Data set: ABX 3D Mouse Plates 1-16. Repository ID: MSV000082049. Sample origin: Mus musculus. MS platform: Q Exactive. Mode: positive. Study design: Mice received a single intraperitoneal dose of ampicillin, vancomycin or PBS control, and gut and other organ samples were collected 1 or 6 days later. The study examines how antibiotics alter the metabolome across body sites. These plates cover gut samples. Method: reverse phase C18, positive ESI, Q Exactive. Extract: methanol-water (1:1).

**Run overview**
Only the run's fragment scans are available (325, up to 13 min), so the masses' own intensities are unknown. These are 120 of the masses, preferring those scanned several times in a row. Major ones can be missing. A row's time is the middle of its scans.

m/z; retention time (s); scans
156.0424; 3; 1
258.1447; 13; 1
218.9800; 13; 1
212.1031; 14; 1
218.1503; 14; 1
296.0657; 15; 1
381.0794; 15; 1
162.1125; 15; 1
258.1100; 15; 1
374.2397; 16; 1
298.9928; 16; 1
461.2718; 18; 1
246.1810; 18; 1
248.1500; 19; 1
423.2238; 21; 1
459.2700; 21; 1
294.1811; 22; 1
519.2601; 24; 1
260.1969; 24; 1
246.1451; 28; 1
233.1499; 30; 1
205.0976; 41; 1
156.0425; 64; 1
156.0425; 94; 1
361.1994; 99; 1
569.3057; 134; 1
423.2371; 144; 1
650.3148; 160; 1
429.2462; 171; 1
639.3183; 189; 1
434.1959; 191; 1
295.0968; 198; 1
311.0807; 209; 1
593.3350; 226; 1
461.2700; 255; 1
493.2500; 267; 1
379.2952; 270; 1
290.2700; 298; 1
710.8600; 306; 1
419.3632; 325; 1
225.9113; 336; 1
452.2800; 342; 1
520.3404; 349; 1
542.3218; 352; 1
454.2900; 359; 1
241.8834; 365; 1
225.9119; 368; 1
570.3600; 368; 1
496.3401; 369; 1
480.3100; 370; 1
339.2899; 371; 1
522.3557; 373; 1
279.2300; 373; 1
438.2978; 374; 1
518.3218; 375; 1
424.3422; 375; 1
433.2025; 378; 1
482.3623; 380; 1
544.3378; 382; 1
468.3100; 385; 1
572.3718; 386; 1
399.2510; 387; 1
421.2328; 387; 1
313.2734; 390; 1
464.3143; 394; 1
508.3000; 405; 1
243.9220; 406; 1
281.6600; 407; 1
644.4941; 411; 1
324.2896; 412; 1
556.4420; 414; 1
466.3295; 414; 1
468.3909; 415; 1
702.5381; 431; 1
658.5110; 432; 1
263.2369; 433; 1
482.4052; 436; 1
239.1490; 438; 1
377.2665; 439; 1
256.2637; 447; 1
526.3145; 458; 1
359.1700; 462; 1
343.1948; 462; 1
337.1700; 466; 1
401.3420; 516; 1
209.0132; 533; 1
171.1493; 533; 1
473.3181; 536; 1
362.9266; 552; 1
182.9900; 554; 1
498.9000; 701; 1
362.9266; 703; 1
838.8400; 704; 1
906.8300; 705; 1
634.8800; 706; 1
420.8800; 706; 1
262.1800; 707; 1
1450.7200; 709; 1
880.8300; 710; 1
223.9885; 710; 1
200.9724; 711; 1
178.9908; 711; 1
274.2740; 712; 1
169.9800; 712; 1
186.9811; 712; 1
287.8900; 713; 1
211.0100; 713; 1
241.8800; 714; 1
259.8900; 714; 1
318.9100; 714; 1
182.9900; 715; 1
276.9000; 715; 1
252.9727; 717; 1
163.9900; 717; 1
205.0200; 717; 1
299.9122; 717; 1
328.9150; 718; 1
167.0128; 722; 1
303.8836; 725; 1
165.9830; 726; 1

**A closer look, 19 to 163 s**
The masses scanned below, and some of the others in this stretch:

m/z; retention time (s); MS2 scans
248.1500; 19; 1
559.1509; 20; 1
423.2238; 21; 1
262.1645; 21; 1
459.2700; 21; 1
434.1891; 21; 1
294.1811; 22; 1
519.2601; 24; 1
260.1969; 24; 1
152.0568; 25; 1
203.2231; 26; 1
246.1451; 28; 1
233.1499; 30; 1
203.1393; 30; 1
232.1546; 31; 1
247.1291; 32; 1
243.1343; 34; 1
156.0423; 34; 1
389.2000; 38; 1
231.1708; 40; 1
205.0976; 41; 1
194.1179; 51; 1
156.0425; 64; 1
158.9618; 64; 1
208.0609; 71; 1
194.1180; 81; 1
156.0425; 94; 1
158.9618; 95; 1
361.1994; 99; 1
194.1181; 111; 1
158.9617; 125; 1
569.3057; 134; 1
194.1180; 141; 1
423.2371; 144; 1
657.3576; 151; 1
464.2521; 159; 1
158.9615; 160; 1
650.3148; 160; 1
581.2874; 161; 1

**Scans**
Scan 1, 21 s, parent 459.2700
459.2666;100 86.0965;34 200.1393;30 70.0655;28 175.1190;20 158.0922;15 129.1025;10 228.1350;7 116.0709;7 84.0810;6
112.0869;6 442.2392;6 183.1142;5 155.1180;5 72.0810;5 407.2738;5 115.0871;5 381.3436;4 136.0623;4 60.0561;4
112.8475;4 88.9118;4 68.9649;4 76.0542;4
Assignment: Ion C18H35N8O6+, likely [M+H]+ of C18H34N8O6; structure open. Class: Polypeptides.
Possible structures for C18H34N8O6 [M+H]+ (probability): CC(C)CC(NC(=O)C(N)CC(N)=O)C(=O)NCC(=O)NC(CCCNC(=N)N)C(=O)O (in silico): 12%; other: 88%
Fragment ions: 70.0655 C4H8N+; 72.0810 C4H10N+; 84.0810 C5H10N+; 86.0965 C5H12N+; 112.0869 C5H10N3+; 115.0871 C5H11N2O+; 116.0709 C5H10NO2+; 129.1025 C6H13N2O+; 136.0623 C5H6N5+; 155.1180 C8H15N2O+; 158.0922 C6H12N3O2+; 175.1190 C6H15N4O2+; 200.1393 C9H18N3O2+; 228.1350 C10H18N3O3+; 442.2392 C18H32N7O6+; 459.2666 C18H35N8O6+ (precursor)

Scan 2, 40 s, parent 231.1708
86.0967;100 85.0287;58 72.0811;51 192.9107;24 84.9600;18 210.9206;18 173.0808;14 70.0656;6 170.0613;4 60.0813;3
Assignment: Ion C11H23N2O3+, likely [M+H]+ of C11H22N2O3; structure open. Class: Carboxylic acids and derivatives.
Possible structures for C11H22N2O3 [M+H]+ (probability): Valylleucine, CC(C)CC(NC(=O)C(N)C(C)C)C(=O)O: 18%; ValylIsoleucine, CCC(C)C(NC(=O)C(N)C(C)C)C(=O)O: 8%; other: 74%
Fragment ions: 70.0656 C4H8N+; 72.0811 C4H10N+; 85.0287 C4H5O2+; 86.0967 C5H12N+

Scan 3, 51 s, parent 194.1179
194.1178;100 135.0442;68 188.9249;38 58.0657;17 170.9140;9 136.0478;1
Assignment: [M]+ of C11H16NO2; a weak lead is (4-carboxyphenyl)methyl-trimethylazanium, C[N+](C)(C)Cc1ccc(C(=O)O)cc1 or something close to it. Class: Benzene and substituted derivatives.
Possible structures for C11H16NO2 [M]+ (probability): (4-carboxyphenyl)methyl-trimethylazanium, C[N+](C)(C)Cc1ccc(C(=O)O)cc1: 43%; (3-carboxyphenyl)methyl-trimethylazanium, C[N+](C)(C)Cc1cccc(C(=O)O)c1: 3%; other: 54%
Fragment ions: 58.0657 C3H8N+; 135.0442 C8H7O2+; 194.1178 C11H16NO2+ (precursor)

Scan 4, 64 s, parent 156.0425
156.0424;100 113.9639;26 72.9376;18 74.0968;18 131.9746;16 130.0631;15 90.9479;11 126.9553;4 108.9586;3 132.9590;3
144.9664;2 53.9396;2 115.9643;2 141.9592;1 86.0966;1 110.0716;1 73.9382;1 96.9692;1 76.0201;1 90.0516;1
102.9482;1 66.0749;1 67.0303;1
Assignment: Likely inorganic or metal-containing ion. This scan alone may not settle the call.

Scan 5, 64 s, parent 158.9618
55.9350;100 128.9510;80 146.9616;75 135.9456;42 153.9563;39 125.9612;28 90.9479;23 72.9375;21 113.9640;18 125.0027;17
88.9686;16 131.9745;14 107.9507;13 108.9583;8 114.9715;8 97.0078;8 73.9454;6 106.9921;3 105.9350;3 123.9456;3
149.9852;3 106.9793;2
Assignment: Likely salt cluster ion.

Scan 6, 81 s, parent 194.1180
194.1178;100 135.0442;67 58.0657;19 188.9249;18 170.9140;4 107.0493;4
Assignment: [M]+ of C11H16NO2; a weak lead is (4-carboxyphenyl)methyl-trimethylazanium, C[N+](C)(C)Cc1ccc(C(=O)O)cc1 or something close to it. Class: Benzene and substituted derivatives.
Possible structures for C11H16NO2 [M]+ (probability): (4-carboxyphenyl)methyl-trimethylazanium, C[N+](C)(C)Cc1ccc(C(=O)O)cc1: 43%; (3-carboxyphenyl)methyl-trimethylazanium, C[N+](C)(C)Cc1cccc(C(=O)O)c1: 3%; other: 54%
Fragment ions: 58.0657 C3H8N+; 107.0493 C7H7O+; 135.0442 C8H7O2+; 194.1178 C11H16NO2+ (precursor)

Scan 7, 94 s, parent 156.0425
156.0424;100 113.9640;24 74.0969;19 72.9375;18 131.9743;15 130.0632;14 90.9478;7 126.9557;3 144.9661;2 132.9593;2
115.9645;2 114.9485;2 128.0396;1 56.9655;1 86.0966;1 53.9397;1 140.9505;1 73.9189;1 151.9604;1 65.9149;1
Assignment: No annotation.

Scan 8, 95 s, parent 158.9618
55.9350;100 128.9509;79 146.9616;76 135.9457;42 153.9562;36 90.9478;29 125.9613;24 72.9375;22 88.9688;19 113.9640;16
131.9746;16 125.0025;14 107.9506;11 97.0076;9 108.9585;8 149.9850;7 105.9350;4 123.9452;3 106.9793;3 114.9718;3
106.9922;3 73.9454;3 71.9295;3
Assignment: Likely salt cluster ion.

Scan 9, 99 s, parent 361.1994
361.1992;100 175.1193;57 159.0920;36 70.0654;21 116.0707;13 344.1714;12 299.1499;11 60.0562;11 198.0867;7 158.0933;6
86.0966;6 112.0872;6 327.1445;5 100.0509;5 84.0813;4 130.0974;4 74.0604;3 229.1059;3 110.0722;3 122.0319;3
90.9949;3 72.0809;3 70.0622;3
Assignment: Ion C17H25N6O3+, likely [M+H]+ of C17H24N6O3; structure open. Class: Carboxylic acids and derivatives.
Possible structures for C17H24N6O3 [M+H]+ (probability): N=C(N)NCCCC(N)C(=O)NC(Cc1c[nH]c2ccccc12)C(=O)O: 23%; tryptophylarginine, NC(N)=NCCCC(NC(=O)C(N)Cc1c[nH]c2ccccc12)C(=O)O: 16%; NC(N)=NCCCC(N)C(=O)OC(=O)C(N)Cc1c[nH]c2ccccc12: 9%; other: 52%
Fragment ions: 70.0654 C4H8N+; 72.0809 C4H10N+; 74.0604 C3H8NO+; 84.0813 C5H10N+; 86.0966 C5H12N+; 100.0509 C3H6N3O+; 110.0722 C5H8N3+; 112.0872 C5H10N3+; 116.0707 C5H10NO2+; 130.0974 C5H12N3O+; 158.0933 C6H12N3O2+; 159.0920 C10H11N2+; 175.1193 C6H15N4O2+; 198.0867 C8H12N3O3+; 229.1059 C7H13N6O3+; 299.1499 C16H19N4O2+; 344.1714 C17H22N5O3+; 361.1992 C17H25N6O3+ (precursor)

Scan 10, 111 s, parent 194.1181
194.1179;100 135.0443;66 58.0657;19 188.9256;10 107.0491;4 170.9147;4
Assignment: [M]+ of C11H16NO2; best candidate, uncertain: (4-carboxyphenyl)methyl-trimethylazanium, C[N+](C)(C)Cc1ccc(C(=O)O)cc1.
Possible structures for C11H16NO2 [M]+ (probability): (4-carboxyphenyl)methyl-trimethylazanium, C[N+](C)(C)Cc1ccc(C(=O)O)cc1: 57%; (3-carboxyphenyl)methyl-trimethylazanium, C[N+](C)(C)Cc1cccc(C(=O)O)c1: 6%; other: 37%
Fragment ions: 58.0657 C3H8N+; 107.0491 C7H7O+; 135.0443 C8H7O2+; 194.1179 C11H16NO2+ (precursor)

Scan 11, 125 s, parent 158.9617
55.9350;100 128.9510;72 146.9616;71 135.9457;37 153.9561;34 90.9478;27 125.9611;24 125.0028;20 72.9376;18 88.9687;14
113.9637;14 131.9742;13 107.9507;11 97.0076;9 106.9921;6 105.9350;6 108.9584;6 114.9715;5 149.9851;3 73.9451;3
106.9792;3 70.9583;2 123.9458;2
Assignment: Likely salt cluster ion.

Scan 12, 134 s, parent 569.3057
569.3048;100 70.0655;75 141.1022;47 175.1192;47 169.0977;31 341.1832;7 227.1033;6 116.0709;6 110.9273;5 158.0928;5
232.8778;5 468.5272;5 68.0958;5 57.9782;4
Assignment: Ion C24H41N8O8+, likely [M+H]+ of C24H40N8O8; structure open. Class: Polypeptides. This scan alone may not settle the call.
Possible structures for C24H40N8O8 [M+H]+ (probability): CC(N)C(=O)N1CCCC1C(=O)N1CCCC1C(=O)NC(CCC(=O)O)C(=O)NC(CCCNC(=N)N)C(=O)O (in silico): 14%; other: 86%
Fragment ions: 70.0655 C4H8N+; 116.0709 C5H10NO2+; 141.1022 C7H13N2O+; 158.0928 C6H12N3O2+; 169.0977 C8H13N2O2+; 175.1192 C6H15N4O2+; 341.1832 C15H25N4O5+; 569.3048 C24H41N8O8+ (precursor)

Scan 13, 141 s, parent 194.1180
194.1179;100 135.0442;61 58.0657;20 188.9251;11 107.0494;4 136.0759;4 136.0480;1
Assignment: [M]+ of C11H16NO2; best candidate, uncertain: (4-carboxyphenyl)methyl-trimethylazanium, C[N+](C)(C)Cc1ccc(C(=O)O)cc1.
Possible structures for C11H16NO2 [M]+ (probability): (4-carboxyphenyl)methyl-trimethylazanium, C[N+](C)(C)Cc1ccc(C(=O)O)cc1: 57%; (3-carboxyphenyl)methyl-trimethylazanium, C[N+](C)(C)Cc1cccc(C(=O)O)c1: 6%; other: 37%
Fragment ions: 58.0657 C3H8N+; 107.0494 C7H7O+; 135.0442 C8H7O2+; 136.0759 C8H10NO+; 194.1179 C11H16NO2+ (precursor)

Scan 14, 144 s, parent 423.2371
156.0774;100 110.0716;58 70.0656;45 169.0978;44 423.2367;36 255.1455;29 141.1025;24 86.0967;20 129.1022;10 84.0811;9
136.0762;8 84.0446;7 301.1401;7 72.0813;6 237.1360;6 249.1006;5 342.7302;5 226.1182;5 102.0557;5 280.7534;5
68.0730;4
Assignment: Ion C19H31N6O5+, likely [M+H]+ of C19H30N6O5; structure open. Class: Polypeptides.
Possible structures for C19H30N6O5 [M+H]+ (probability): CC(NC(=O)C1CCCN1)C(=O)NC(C(=O)NC(Cc1cnc[nH]1)C(=O)O)C(C)C (in silico): 13%; CC(N)C(=O)N1CCCC1C(=O)NC(C(=O)NC(Cc1cnc[nH]1)C(=O)O)C(C)C (in silico): 8%; other: 79%
Fragment ions: 70.0656 C4H8N+; 72.0813 C4H10N+; 84.0446 C4H6NO+; 84.0811 C5H10N+; 86.0967 C5H12N+; 102.0557 C4H8NO2+; 110.0716 C5H8N3+; 129.1022 C6H13N2O+; 136.0762 C8H10NO+; 141.1025 C7H13N2O+; 156.0774 C6H10N3O2+; 169.0978 C8H13N2O2+; 226.1182 C10H16N3O3+; 255.1455 C11H19N4O3+; 423.2367 C19H31N6O5+ (precursor)

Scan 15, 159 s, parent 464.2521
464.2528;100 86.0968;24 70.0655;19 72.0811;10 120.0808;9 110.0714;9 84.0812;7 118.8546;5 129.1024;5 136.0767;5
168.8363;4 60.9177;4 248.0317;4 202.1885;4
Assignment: Low-mass fragments fit 136.0767 C8H10NO+, 129.1024 C6H13N2O+, 120.0808 C8H10N+, 110.0714 C5H8N3+, 86.0968 C5H12N+, 84.0812 C5H10N+, 72.0811 C4H10N+, 70.0655 C4H8N+. Possible markers: 136.0767 (tyrosine immonium), 120.0808 (phenylalanine immonium), 110.0714 (histidine immonium).

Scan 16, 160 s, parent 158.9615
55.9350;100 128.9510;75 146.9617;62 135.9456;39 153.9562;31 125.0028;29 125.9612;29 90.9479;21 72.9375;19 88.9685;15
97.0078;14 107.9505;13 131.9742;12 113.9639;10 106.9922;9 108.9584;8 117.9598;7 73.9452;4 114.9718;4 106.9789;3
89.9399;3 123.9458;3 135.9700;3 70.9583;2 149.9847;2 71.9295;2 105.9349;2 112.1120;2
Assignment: Likely salt cluster ion.

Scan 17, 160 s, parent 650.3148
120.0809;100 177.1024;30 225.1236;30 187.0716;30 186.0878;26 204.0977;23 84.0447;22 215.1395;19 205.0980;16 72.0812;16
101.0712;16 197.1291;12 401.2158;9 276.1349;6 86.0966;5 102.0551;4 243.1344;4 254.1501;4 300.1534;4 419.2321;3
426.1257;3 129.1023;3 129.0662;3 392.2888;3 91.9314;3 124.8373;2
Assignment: Ion C29H44N7O10+, likely [M+H]+ of C29H43N7O10; structure open. Class: Polypeptides.
Possible structures for C29H43N7O10 [M+H]+ (probability): CC(C)CC(NC(=O)C(N)CCC(=O)O)C(=O)NCC(=O)NC(Cc1ccccc1)C(=O)NC(CCC(N)=O)C(=O)NCC(=O)O (in silico): 15%; other: 85%
Fragment ions: 72.0812 C4H10N+; 84.0447 C4H6NO+; 86.0966 C5H12N+; 101.0712 C4H9N2O+; 102.0551 C4H8NO2+; 120.0809 C8H10N+; 177.1024 C10H13N2O+; 186.0878 C7H12N3O3+; 187.0716 C7H11N2O4+; 197.1291 C10H17N2O2+; 204.0977 C7H14N3O4+; 205.0980 C11H13N2O2+; 215.1395 C10H19N2O3+; 225.1236 C11H17N2O3+; 276.1349 C14H18N3O3+

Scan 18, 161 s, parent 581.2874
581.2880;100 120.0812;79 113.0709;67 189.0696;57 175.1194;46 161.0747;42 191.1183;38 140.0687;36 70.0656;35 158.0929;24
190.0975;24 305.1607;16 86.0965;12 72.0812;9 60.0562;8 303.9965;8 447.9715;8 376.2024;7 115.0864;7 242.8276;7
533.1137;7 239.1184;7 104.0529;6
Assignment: Low-mass fragments fit 120.0812 C8H10N+, 115.0864 C5H11N2O+, 113.0709 C5H9N2O+, 86.0965 C5H12N+, 72.0812 C4H10N+, 70.0656 C4H8N+. Possible markers: 120.0812 (phenylalanine immonium), 86.0965 (leucine or isoleucine immonium), 70.0656 (proline immonium).

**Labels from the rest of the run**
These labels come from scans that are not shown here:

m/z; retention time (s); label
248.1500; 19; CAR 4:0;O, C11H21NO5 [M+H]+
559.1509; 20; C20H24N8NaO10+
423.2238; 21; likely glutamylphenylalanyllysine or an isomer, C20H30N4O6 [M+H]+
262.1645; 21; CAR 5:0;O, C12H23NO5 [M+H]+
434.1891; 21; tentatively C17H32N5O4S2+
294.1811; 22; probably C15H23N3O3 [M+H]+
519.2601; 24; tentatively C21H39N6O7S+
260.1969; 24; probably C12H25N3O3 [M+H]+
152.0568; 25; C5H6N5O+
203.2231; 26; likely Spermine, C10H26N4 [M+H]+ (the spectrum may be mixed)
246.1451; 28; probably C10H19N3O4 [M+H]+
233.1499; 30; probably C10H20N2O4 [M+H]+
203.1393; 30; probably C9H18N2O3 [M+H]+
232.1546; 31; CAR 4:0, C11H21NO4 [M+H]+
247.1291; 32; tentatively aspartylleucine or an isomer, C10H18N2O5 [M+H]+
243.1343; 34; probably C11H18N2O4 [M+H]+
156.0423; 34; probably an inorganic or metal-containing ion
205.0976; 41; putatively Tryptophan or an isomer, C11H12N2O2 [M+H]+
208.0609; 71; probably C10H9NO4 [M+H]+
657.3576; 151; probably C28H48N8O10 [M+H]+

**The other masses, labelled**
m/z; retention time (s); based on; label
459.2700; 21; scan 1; probably C18H34N8O6 [M+H]+
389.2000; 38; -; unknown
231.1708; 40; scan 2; probably C11H22N2O3 [M+H]+
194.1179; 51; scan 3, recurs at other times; tentatively (4-carboxyphenyl)methyl-trimethylazanium or an isomer, C11H16NO2 [M]+, usually a lab contaminant (perhaps background, or a peak's tail)
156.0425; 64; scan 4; probably an inorganic or metal-containing ion
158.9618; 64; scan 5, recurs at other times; probably a salt cluster ion (perhaps background, or a peak's tail)
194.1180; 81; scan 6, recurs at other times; tentatively (4-carboxyphenyl)methyl-trimethylazanium or an isomer, C11H16NO2 [M]+, usually a lab contaminant (perhaps background, or a peak's tail)
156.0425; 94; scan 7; unknown
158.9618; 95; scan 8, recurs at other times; probably a salt cluster ion (perhaps background, or a peak's tail)
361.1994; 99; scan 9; probably C17H24N6O3 [M+H]+
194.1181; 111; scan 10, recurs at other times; tentatively (4-carboxyphenyl)methyl-trimethylazanium, C11H16NO2 [M]+, usually a lab contaminant (perhaps background, or a peak's tail)
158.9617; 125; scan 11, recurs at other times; probably a salt cluster ion (perhaps background, or a peak's tail)
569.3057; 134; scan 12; probably C24H40N8O8 [M+H]+
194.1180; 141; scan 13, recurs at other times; tentatively (4-carboxyphenyl)methyl-trimethylazanium, C11H16NO2 [M]+, usually a lab contaminant (perhaps background, or a peak's tail)
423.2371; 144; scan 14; probably C19H30N6O5 [M+H]+
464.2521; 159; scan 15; unknown
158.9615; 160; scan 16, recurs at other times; probably a salt cluster ion (perhaps background, or a peak's tail)
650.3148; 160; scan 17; probably C29H43N7O10 [M+H]+
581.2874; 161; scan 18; unknown